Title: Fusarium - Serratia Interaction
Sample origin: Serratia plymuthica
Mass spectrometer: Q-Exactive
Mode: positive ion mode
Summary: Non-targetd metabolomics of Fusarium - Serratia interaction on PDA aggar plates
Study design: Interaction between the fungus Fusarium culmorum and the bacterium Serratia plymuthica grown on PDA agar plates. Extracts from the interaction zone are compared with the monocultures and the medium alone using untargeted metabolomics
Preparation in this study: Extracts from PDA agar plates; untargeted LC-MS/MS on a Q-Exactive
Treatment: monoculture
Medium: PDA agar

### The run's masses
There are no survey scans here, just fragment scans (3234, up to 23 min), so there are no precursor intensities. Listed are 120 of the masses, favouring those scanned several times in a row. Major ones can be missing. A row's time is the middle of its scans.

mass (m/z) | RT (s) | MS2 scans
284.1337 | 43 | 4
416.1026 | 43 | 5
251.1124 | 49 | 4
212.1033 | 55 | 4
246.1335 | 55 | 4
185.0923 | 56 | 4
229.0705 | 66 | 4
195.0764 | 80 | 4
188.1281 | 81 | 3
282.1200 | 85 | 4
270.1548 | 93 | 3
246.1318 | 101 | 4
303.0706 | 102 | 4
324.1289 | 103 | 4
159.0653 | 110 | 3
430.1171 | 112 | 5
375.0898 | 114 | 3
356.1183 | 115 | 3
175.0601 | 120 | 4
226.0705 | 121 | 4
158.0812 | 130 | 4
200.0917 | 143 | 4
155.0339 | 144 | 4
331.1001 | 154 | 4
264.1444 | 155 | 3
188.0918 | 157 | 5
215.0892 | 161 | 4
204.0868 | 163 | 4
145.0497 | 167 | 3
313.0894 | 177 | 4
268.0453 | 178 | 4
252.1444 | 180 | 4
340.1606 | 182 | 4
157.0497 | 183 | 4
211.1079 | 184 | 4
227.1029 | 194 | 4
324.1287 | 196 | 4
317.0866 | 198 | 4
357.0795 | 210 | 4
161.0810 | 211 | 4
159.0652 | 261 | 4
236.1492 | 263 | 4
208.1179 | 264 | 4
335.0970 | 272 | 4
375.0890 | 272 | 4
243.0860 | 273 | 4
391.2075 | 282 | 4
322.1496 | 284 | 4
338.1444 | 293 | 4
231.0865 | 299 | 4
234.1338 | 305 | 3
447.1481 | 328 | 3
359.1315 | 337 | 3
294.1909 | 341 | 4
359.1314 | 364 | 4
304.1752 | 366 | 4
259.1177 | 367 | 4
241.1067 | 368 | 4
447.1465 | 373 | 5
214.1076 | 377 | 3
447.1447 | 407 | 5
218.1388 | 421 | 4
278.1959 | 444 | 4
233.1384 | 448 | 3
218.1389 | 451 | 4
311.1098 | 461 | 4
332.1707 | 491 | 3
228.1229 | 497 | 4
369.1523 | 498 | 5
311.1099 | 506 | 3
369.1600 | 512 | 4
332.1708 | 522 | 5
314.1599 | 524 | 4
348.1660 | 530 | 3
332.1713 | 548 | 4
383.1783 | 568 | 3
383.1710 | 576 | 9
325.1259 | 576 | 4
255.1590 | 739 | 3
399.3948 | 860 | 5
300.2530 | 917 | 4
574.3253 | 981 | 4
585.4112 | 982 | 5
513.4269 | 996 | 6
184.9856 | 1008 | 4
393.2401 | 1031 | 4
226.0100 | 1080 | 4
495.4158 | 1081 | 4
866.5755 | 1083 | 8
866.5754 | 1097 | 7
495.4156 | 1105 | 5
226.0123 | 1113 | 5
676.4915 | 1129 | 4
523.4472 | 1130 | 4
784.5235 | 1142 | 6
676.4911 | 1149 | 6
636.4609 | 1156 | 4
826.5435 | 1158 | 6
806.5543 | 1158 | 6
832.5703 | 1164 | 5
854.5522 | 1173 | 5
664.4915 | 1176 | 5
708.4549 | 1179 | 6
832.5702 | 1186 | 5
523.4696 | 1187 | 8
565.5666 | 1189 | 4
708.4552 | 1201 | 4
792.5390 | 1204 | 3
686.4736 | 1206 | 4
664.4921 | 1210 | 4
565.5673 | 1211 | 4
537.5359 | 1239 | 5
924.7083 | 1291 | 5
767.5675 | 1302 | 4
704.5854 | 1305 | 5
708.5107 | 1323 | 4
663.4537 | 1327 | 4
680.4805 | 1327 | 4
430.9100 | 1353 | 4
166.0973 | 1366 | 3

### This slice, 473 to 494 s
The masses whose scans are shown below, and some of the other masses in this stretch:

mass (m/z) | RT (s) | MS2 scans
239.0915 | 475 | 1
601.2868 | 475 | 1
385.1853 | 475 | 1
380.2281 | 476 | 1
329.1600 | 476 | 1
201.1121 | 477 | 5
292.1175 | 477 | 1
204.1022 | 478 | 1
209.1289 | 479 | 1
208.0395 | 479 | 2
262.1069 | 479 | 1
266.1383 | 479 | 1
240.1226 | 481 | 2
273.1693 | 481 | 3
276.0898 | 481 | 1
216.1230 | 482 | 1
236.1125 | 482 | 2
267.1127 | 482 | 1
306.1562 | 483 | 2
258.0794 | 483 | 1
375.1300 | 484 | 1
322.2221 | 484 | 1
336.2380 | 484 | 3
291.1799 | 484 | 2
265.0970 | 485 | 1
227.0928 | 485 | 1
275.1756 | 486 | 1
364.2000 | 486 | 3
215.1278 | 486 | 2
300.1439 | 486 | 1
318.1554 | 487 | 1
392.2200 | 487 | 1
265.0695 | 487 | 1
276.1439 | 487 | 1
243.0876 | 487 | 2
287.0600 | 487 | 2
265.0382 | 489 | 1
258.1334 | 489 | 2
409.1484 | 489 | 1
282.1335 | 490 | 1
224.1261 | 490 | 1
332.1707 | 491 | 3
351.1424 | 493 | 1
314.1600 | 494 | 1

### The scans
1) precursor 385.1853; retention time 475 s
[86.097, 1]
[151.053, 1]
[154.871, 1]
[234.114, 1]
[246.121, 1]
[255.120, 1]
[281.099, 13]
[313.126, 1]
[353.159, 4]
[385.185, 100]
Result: Mass differences fit CH4O to 353.159. Low-mass fragments fit 86.097 C5H12N+.

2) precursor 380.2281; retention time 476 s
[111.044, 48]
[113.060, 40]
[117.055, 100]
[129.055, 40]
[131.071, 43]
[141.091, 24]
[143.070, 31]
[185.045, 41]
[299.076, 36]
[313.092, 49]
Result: Low-mass fragments fit 131.071 C6H11O3+, 129.055 C6H9O3+, 117.055 C5H9O3+, 111.044 C6H7O2+.

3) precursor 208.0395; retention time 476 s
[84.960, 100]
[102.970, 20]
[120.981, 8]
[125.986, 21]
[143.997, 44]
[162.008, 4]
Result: Probably not a sample metabolite as such: calcium adduct ion, CaC7H10N3O2+.

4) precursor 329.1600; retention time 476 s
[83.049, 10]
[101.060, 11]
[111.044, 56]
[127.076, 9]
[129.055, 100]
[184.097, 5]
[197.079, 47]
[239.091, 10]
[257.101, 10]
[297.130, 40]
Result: Tentative composition C16H25O7+.
Peak assignments: 83.049: C5H7O+; 101.060: C5H9O2+; 111.044: C6H7O2+; 127.076: C7H11O2+; 129.055: C6H9O3+; 239.091: C12H15O5+ (loss of C4H10O2); 257.101: C12H17O6+ (loss of C4H8O)

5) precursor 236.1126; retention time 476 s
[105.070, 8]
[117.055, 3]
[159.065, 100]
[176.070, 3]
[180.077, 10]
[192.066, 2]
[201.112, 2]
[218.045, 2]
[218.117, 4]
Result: Likely triacetin, CC(=O)OCC(COC(C)=O)OC(C)=O or a close isomer (C9H14O6, [M+NH4]+).
Peak assignments: 105.070: C8H9+; 159.065: C7H11O4+ (loss of C2H7NO2)
Candidates for C9H14O6 [M+NH4]+, with the chance of each: triacetin, CC(=O)OCC(COC(C)=O)OC(C)=O, p=0.39; 1,1-diacetyloxypropan-2-yl acetate, CC(=O)OC(C)C(OC(C)=O)OC(C)=O, p=0.04; other, p=0.57

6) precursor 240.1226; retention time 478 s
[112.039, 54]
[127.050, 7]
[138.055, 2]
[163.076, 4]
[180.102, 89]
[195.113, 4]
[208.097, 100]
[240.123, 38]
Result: Tentative composition C12H18NO4+.
Peak assignments: 112.039: C5H6NO2+ (loss of C7H12O2); 163.076: C10H11O2+ (loss of C2H7NO2); 180.102: C10H14NO2+ (loss of C2H4O2); 208.097: C11H14NO3+ (loss of CH4O); 240.123: C12H18NO4+ precursor

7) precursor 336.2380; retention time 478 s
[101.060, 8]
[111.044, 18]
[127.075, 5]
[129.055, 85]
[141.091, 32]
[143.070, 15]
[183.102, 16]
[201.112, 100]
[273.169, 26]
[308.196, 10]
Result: Tentative composition C16H34NO6+.
Peak assignments: 101.060: C5H9O2+; 111.044: C6H7O2+; 127.075: C7H11O2+; 129.055: C6H9O3+; 141.091: C8H13O2+; 143.070: C7H11O3+; 183.102: C10H15O3+; 273.169: C14H25O5+

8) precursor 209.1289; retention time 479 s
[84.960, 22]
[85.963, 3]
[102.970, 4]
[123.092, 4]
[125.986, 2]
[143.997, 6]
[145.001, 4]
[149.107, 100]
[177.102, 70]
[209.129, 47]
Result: Tentative composition C11H17N2O2+.
Peak assignments: 149.107: C9H13N2+ (loss of C2H4O2); 177.102: C10H13N2O+ (loss of CH4O); 209.129: C11H17N2O2+ precursor

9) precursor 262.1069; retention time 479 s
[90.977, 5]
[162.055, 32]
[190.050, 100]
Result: Tentative composition C14H16NO4+. May be an in-source fragment.
Peak assignments: 162.055: C9H8NO2+ (loss of C5H8O2); 190.050: C10H8NO3+ (loss of C4H8O)

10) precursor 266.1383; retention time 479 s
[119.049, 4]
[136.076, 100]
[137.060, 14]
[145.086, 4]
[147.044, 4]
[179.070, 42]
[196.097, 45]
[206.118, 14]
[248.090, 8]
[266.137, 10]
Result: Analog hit: 3-hydroxypentanoyl tyrosine | CCC(O)CC(=O)NC(Cc1ccc(O)cc1)C(=O)O | [M+H]+ | delta -15.9949 | -O. So [M+H]+ of C14H19NO4. Likely change: one oxygen fewer (a deoxy form). Treat the relationship as a lead only.
Peak assignments: 119.049: C8H7O+ (loss of C6H13NO3); 136.076: C8H10NO+ (loss of C6H10O3); 137.060: C8H9O2+ (loss of C6H11NO2); 147.044: C9H7O2+ (loss of C5H13NO2); 179.070: C10H11O3+ (loss of C4H9NO); 196.097: C10H14NO3+ (loss of C4H6O); 206.118: C12H16NO2+ (loss of C2H4O2); 266.137: C14H20NO4+ precursor

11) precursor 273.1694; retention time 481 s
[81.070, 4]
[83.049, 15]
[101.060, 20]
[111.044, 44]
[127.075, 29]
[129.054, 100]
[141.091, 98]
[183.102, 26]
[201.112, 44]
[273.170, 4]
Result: The ion is C14H25O5+. This ion alone may not settle the call.
Peak assignments: 83.049: C5H7O+ (loss of C9H18O4); 101.060: C5H9O2+ (loss of C9H16O3); 111.044: C6H7O2+ (loss of C8H18O3); 127.075: C7H11O2+ (loss of C7H14O3); 129.054: C6H9O3+ (loss of C8H16O2); 141.091: C8H13O2+ (loss of C6H12O3); 183.102: C10H15O3+ (loss of C4H10O2); 201.112: C10H17O4+ (loss of C4H8O); 273.170: C14H25O5+ precursor

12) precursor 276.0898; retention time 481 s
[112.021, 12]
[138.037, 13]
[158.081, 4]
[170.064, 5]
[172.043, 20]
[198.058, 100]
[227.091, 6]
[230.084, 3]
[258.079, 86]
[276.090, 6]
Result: Ion C11H18NO5S+, likely [M+H]+ of C11H17NO5S; structure open.
Peak assignments: 112.021: C5H6NS+ (loss of C6H12O5); 138.037: C7H8NS+ (loss of C4H10O5); 170.064: C8H12NOS+ (loss of C3H6O4); 172.043: C7H10NO2S+ (loss of C4H8O3); 198.058: C9H12NO2S+ (loss of C2H6O3); 227.091: C11H15O5+ (loss of H3NS); 258.079: C11H16NO4S+ (loss of H2O); 276.090: C11H18NO5S+ precursor

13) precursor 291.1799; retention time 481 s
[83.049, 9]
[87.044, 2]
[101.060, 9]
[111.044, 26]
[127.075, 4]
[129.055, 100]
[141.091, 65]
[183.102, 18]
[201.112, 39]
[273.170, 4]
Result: Ion C14H27O6+, likely [M+H]+ of C14H26O6; structure open.
Peak assignments: 83.049: C5H7O+; 101.060: C5H9O2+ (loss of C9H18O4); 111.044: C6H7O2+; 127.075: C7H11O2+ (loss of C7H16O4); 129.055: C6H9O3+ (loss of C8H18O3); 141.091: C8H13O2+ (loss of C6H14O4); 201.112: C10H17O4+ (loss of C4H10O2)

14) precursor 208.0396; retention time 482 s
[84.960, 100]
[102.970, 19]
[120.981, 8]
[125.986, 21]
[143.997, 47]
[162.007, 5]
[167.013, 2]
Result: Probably not a sample metabolite as such: calcium adduct ion, CaC7H10N3O2+.

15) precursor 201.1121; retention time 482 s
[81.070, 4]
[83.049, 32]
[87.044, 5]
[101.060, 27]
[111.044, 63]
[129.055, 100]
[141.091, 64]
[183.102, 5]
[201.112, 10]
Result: The ion is C10H17O4+.
Peak assignments: 81.070: C6H9+ (loss of C4H8O4); 83.049: C5H7O+ (loss of C5H10O3); 87.044: C4H7O2+ (loss of C6H10O2); 101.060: C5H9O2+ (loss of C5H8O2); 111.044: C6H7O2+ (loss of C4H10O2); 129.055: C6H9O3+ (loss of C4H8O); 141.091: C8H13O2+ (loss of C2H4O2); 183.102: C10H15O3+ (loss of H2O); 201.112: C10H17O4+ precursor

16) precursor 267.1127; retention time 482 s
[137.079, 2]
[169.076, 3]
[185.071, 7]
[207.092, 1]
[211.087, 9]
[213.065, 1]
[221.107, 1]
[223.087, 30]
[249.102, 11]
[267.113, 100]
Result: The ion is C16H15N2O2+.
Peak assignments: 169.076: C11H9N2+ (loss of C5H6O2); 185.071: C11H9N2O+ (loss of C5H6O); 207.092: C14H11N2+ (loss of C2H4O2); 211.087: C13H11N2O+ (loss of C3H4O); 213.065: C12H9N2O2+ (loss of C4H6); 221.107: C15H13N2+ (loss of CH2O2); 223.087: C14H11N2O+ (loss of C2H4O); 249.102: C16H13N2O+ (loss of H2O); 267.113: C16H15N2O2+ precursor

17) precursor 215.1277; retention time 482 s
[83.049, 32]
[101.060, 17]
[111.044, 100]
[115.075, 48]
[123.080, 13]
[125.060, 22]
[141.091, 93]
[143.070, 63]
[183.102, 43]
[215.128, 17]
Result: The ion is C11H19O4+.
Peak assignments: 83.049: C5H7O+ (loss of C6H12O3); 101.060: C5H9O2+ (loss of C6H10O2); 111.044: C6H7O2+ (loss of C5H12O2); 115.075: C6H11O2+ (loss of C5H8O2); 123.080: C8H11O+ (loss of C3H8O3); 125.060: C7H9O2+ (loss of C4H10O2); 141.091: C8H13O2+ (loss of C3H6O2); 143.070: C7H11O3+ (loss of C4H8O); 183.102: C10H15O3+ (loss of CH4O); 215.128: C11H19O4+ precursor

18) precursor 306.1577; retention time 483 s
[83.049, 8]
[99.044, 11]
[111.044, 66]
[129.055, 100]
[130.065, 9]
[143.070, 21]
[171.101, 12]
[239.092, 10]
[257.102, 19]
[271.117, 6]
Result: Low-mass fragments fit 143.070 C7H11O3+, 130.065 C9H8N+, 99.044 C5H7O2+, 83.049 C5H7O+.

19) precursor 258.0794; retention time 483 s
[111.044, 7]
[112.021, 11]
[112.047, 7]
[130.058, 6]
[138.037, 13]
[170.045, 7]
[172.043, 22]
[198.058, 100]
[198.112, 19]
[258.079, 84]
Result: Appears at about the same time as scan 12, and together they fit one molecule, C11H17NO5S, as [M+H]+ there and [M+H-H2O]+ here. That would make the ion C11H16NO4S+.
Peak assignments: 111.044: C6H7O2+ (loss of C5H9NO2S); 112.021: C5H6NS+ (loss of C6H10O4); 138.037: C7H8NS+ (loss of C4H8O4); 170.045: C7H8NO4+ (loss of C4H8S); 172.043: C7H10NO2S+ (loss of C4H6O2); 198.058: C9H12NO2S+ (loss of C2H4O2); 198.112: C10H16NO3+ (loss of COS); 258.079: C11H16NO4S+ precursor

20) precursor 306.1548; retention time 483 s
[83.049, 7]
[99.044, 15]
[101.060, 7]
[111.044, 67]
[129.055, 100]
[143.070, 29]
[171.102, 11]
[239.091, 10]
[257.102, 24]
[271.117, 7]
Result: Ion C13H24NO7+, likely [M+NH4]+ of C13H20O7; structure open.
Peak assignments: 83.049: C5H7O+; 99.044: C5H7O2+; 101.060: C5H9O2+; 111.044: C6H7O2+ (loss of C7H17NO5); 129.055: C6H9O3+ (loss of C7H15NO4); 143.070: C7H11O3+ (loss of C6H13NO4); 171.102: C9H15O3+ (loss of C4H9NO4); 239.091: C12H15O5+; 257.102: C12H17O6+; 271.117: C13H19O6+ (loss of H2O + NH3)

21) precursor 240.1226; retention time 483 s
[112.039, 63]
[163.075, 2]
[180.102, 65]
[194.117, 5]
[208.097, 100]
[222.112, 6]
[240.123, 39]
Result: Tentative composition C12H18NO4+.
Peak assignments: 112.039: C5H6NO2+ (loss of C7H12O2); 180.102: C10H14NO2+ (loss of C2H4O2); 194.117: C11H16NO2+ (loss of CH2O2); 208.097: C11H14NO3+ (loss of CH4O); 222.112: C12H16NO3+ (loss of H2O); 240.123: C12H18NO4+ precursor

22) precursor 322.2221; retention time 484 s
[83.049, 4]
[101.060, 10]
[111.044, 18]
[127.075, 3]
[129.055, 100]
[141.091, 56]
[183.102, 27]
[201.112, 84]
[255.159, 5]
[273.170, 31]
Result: Candidate ion formulas, none certain: C15H32NO6+, score 0.40.

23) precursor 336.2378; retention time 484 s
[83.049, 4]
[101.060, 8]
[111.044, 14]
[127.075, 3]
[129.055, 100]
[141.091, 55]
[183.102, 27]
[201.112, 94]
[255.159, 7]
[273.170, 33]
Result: Tentative composition C16H34NO6+.
Peak assignments: 101.060: C5H9O2+; 111.044: C6H7O2+; 129.055: C6H9O3+; 141.091: C8H13O2+; 183.102: C10H15O3+; 255.159: C14H23O4+; 273.170: C14H25O5+

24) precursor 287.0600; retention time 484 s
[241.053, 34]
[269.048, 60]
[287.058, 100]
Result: Tentative composition C15H12ClN2O2+.
Peak assignments: 241.053: C14H10ClN2+ (loss of CH2O2); 269.048: C15H10ClN2O+ (loss of H2O); 287.058: C15H12ClN2O2+ precursor

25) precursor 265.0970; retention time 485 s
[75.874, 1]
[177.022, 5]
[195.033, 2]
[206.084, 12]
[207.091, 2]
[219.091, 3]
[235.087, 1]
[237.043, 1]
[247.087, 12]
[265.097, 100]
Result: [M+H]+ of C16H12N2O2, probably Perlolyrine, OCc1ccc(-c2nccc3c2[nH]c2ccccc23)o1.
Peak assignments: 206.084: C14H10N2+•; 207.091: C14H11N2+ (loss of C2H2O2); 219.091: C15H11N2+ (loss of CH2O2); 235.087: C15H11N2O+ (loss of CH2O); 247.087: C16H11N2O+ (loss of H2O); 265.097: C16H13N2O2+ precursor
Candidates for C16H12N2O2 [M+H]+, with the chance of each: Perlolyrine, OCc1ccc(-c2nccc3c2[nH]c2ccccc23)o1, p=0.70; other, p=0.30

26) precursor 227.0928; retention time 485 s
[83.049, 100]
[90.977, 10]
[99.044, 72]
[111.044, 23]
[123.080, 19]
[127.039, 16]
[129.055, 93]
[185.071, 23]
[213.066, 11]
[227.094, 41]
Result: Tentative composition C11H15O5+. The call may need more than this one scan.
Peak assignments: 83.049: C5H7O+ (loss of C6H8O4); 99.044: C5H7O2+ (loss of C6H8O3); 111.044: C6H7O2+ (loss of C5H8O3); 123.080: C8H11O+ (loss of C3H4O4); 127.039: C6H7O3+ (loss of C5H8O2); 129.055: C6H9O3+ (loss of C5H6O2); 227.094: C11H15O5+ precursor

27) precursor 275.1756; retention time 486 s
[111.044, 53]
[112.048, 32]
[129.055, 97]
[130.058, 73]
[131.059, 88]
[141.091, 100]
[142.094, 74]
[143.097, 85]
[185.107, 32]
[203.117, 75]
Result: Unassigned.

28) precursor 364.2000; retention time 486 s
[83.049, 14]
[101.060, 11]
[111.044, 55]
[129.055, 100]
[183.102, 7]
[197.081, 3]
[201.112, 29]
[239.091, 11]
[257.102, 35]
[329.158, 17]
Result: Low-mass fragments fit 101.060 C5H9O2+, 83.049 C5H7O+.

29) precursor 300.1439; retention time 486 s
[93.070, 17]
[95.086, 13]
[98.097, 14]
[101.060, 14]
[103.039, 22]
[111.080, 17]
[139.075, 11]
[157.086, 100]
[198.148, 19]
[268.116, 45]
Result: The ion is C14H22NO6+.
Peak assignments: 93.070: C7H9+; 95.086: C7H11+; 98.097: C6H12N+; 101.060: C5H9O2+ (loss of C9H13NO4); 103.039: C4H7O3+ (loss of C10H15NO3); 111.080: C7H11O+ (loss of C7H11NO5); 139.075: C8H11O2+ (loss of C6H11NO4); 157.086: C8H13O3+ (loss of C6H9NO3); 198.148: C11H20NO2+ (loss of C3H2O4)

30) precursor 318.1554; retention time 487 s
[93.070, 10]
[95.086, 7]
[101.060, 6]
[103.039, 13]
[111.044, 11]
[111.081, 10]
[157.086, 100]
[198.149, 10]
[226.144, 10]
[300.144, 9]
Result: Ion C14H24NO7+, likely [M+H]+ of C14H23NO7; structure open.
Peak assignments: 93.070: C7H9+; 95.086: C7H11+; 101.060: C5H9O2+; 103.039: C4H7O3+; 111.044: C6H7O2+; 111.081: C7H11O+; 157.086: C8H13O3+ (loss of C6H11NO4); 198.149: C11H20NO2+ (loss of C3H4O5); 226.144: C12H20NO3+ (loss of C2H4O4); 300.144: C14H22NO6+ (loss of H2O)

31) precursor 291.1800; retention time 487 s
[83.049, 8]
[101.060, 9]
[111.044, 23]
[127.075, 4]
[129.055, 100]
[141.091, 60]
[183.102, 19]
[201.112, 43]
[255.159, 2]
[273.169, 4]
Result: Ion C14H27O6+, likely [M+H]+ of C14H26O6; structure open.
Peak assignments: 83.049: C5H7O+; 101.060: C5H9O2+ (loss of C9H18O4); 111.044: C6H7O2+; 129.055: C6H9O3+ (loss of C8H18O3); 141.091: C8H13O2+ (loss of C6H14O4); 201.112: C10H17O4+ (loss of C4H10O2); 273.169: C14H25O5+ (loss of H2O)

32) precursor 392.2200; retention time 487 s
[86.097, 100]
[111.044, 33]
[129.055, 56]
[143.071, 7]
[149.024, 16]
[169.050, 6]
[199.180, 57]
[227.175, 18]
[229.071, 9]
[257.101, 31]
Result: Low-mass fragments fit 143.071 C7H11O3+, 129.055 C6H9O3+, 111.044 C6H7O2+, 86.097 C5H12N+. Often a marker: 86.097 (leucine or isoleucine immonium); isomers are possible.

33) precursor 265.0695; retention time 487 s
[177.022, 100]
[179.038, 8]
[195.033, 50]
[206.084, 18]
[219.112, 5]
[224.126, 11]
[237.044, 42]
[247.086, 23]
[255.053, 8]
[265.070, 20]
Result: The ion is C12H10N4NaO2+. This ion alone may not settle the call.

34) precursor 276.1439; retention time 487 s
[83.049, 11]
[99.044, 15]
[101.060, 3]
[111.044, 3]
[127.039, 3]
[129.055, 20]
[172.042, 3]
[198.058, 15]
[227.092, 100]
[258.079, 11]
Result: Ion C12H22NO6+, likely [M+NH4]+ of C12H18O6; structure open.
Peak assignments: 83.049: C5H7O+ (loss of C7H15NO5); 99.044: C5H7O2+ (loss of C7H15NO4); 129.055: C6H9O3+ (loss of C6H13NO3); 227.092: C11H15O5+

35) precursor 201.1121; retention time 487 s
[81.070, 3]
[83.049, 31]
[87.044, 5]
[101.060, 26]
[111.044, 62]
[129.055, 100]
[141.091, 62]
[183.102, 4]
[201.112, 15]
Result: The ion is C10H17O4+.
Peak assignments: 83.049: C5H7O+ (loss of C5H10O3); 87.044: C4H7O2+ (loss of C6H10O2); 101.060: C5H9O2+ (loss of C5H8O2); 111.044: C6H7O2+ (loss of C4H10O2); 129.055: C6H9O3+ (loss of C4H8O); 141.091: C8H13O2+ (loss of C2H4O2); 183.102: C10H15O3+ (loss of H2O); 201.112: C10H17O4+ precursor

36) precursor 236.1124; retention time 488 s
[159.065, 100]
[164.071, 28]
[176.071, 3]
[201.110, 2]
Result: Tentative composition C9H18NO6+.
Peak assignments: 159.065: C7H11O4+ (loss of C2H7NO2); 164.071: C9H10NO2+

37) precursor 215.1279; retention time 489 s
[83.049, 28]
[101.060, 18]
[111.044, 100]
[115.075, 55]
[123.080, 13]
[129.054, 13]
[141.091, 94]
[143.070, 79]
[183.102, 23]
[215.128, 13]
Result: The ion is C11H19O4+.
Peak assignments: 83.049: C5H7O+ (loss of C6H12O3); 101.060: C5H9O2+ (loss of C6H10O2); 111.044: C6H7O2+ (loss of C5H12O2); 115.075: C6H11O2+ (loss of C5H8O2); 123.080: C8H11O+ (loss of C3H8O3); 129.054: C6H9O3+ (loss of C5H10O); 141.091: C8H13O2+ (loss of C3H6O2); 143.070: C7H11O3+ (loss of C4H8O); 183.102: C10H15O3+ (loss of CH4O); 215.128: C11H19O4+ precursor

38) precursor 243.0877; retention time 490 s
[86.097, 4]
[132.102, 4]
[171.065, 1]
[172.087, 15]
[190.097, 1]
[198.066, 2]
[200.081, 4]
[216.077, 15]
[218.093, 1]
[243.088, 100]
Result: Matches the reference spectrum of lumichrome. Formula C12H10N4O2, ion [M+H]+, structure Cc1cc2nc3nc(O)nc(O)c3nc2cc1C.
Peak assignments: 172.087: C10H10N3+ (loss of C2HNO2); 198.066: C11H8N3O+ (loss of CH3NO); 200.081: C11H10N3O+ (loss of HNCO); 216.077: C11H10N3O2+ (loss of HCN); 243.088: C12H11N4O2+ precursor

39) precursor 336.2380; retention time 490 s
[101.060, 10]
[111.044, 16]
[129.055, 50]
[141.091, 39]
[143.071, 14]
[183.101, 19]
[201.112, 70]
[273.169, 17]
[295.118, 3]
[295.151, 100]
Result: Tentative composition C16H34NO6+. Some main peaks are unassigned, so the spectrum may be mixed.

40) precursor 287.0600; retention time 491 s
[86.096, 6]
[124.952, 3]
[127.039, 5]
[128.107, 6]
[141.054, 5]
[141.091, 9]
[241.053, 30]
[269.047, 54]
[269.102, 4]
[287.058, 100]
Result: Tentative composition C15H12ClN2O2+.
Peak assignments: 241.053: C14H10ClN2+ (loss of CH2O2); 269.047: C15H10ClN2O+ (loss of H2O); 287.058: C15H12ClN2O2+ precursor

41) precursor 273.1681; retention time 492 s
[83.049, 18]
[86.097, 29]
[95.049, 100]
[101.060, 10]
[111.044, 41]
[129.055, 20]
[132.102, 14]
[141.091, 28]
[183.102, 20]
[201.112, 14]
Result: Appears at about the same time as scan 13, and together they fit one molecule, C14H26O6, as [M+H]+ there and [M+H-H2O]+ here. Without that clue: Low-mass fragments fit 86.097 C5H12N+, 83.049 C5H7O+. Often a marker: 86.097 (leucine or isoleucine immonium); isomers are possible.

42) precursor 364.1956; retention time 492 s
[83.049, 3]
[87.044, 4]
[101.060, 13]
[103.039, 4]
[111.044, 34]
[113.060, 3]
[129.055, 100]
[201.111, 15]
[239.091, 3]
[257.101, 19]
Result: Ion C16H30NO8+, likely [M+NH4]+ of C16H26O8; structure open.
Peak assignments: 101.060: C5H9O2+; 111.044: C6H7O2+; 129.055: C6H9O3+

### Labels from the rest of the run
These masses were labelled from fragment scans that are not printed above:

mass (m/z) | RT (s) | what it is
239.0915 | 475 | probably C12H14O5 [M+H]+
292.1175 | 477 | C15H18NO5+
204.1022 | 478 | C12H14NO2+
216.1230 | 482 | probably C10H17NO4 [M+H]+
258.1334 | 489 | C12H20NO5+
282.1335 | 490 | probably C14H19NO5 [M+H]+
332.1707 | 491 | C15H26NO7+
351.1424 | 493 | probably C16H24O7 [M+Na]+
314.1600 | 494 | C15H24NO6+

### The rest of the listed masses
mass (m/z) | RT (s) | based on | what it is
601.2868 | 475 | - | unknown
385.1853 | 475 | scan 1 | unknown
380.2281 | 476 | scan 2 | unknown
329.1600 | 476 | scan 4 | tentatively C16H25O7+
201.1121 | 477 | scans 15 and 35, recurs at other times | C10H17O4+ (perhaps background, or a peak's tail)
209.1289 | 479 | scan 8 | tentatively C11H17N2O2+
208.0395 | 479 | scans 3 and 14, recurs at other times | probably a calcium adduct ion (perhaps background, or a peak's tail)
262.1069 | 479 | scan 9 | tentatively C14H16NO4+
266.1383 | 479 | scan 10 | probably C14H19NO4 [M+H]+
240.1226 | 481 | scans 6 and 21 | tentatively C12H18NO4+
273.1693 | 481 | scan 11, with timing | probably [M+H-H2O]+ of the molecule that gives 291.1799 (C14H26O6)
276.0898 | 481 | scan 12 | probably C11H17NO5S [M+H]+
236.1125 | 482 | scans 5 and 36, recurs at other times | likely triacetin or an isomer, C9H14O6 [M+NH4]+ (perhaps background, or a peak's tail)
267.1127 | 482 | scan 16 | C16H15N2O2+
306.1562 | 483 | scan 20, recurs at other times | probably C13H20O7 [M+NH4]+ (perhaps background, or a peak's tail)
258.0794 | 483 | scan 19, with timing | probably [M+H-H2O]+ of the molecule that gives 276.0898 (C11H17NO5S)
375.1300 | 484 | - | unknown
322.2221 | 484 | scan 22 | unknown
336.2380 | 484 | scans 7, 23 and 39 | tentatively C16H34NO6+
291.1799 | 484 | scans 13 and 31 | probably C14H26O6 [M+H]+
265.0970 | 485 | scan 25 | likely Perlolyrine, C16H12N2O2 [M+H]+
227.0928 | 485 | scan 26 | tentatively C11H15O5+
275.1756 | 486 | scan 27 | unknown
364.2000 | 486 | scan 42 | probably C16H26O8 [M+NH4]+
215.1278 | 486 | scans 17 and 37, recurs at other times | C11H19O4+ (perhaps background, or a peak's tail)
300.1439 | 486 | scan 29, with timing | probably [M+H-H2O]+ of the molecule that gives 318.1554 (C14H23NO7)
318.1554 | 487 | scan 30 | probably C14H23NO7 [M+H]+
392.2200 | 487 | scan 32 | unknown
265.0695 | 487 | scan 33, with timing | probably [M+Na]+ of the molecule that gives 243.0876 (putatively lumichrome)
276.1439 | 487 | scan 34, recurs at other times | probably C12H18O6 [M+NH4]+ (perhaps background, or a peak's tail)
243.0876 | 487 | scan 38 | putatively lumichrome, C12H10N4O2 [M+H]+
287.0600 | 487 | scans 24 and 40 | tentatively C15H12ClN2O2+
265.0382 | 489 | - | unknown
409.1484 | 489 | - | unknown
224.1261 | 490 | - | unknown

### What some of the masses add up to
- At 481 s, 2 masses probably come from one molecule, C11H17NO5S: 276.0898 [M+H]+ and 258.0794 [M+H-H2O]+.
- At 484 s, 2 masses probably come from one molecule, C14H26O6: 291.1799 [M+H]+ and 273.1693 [M+H-H2O]+.
- At 487 s, 2 masses probably come from one molecule, C14H23NO7: 318.1554 [M+H]+ and 300.1439 [M+H-H2O]+.
- At 487 s, 2 masses probably come from one molecule, putatively lumichrome (C12H10N4O2): 243.0876 [M+H]+ and 265.0695 [M+Na]+.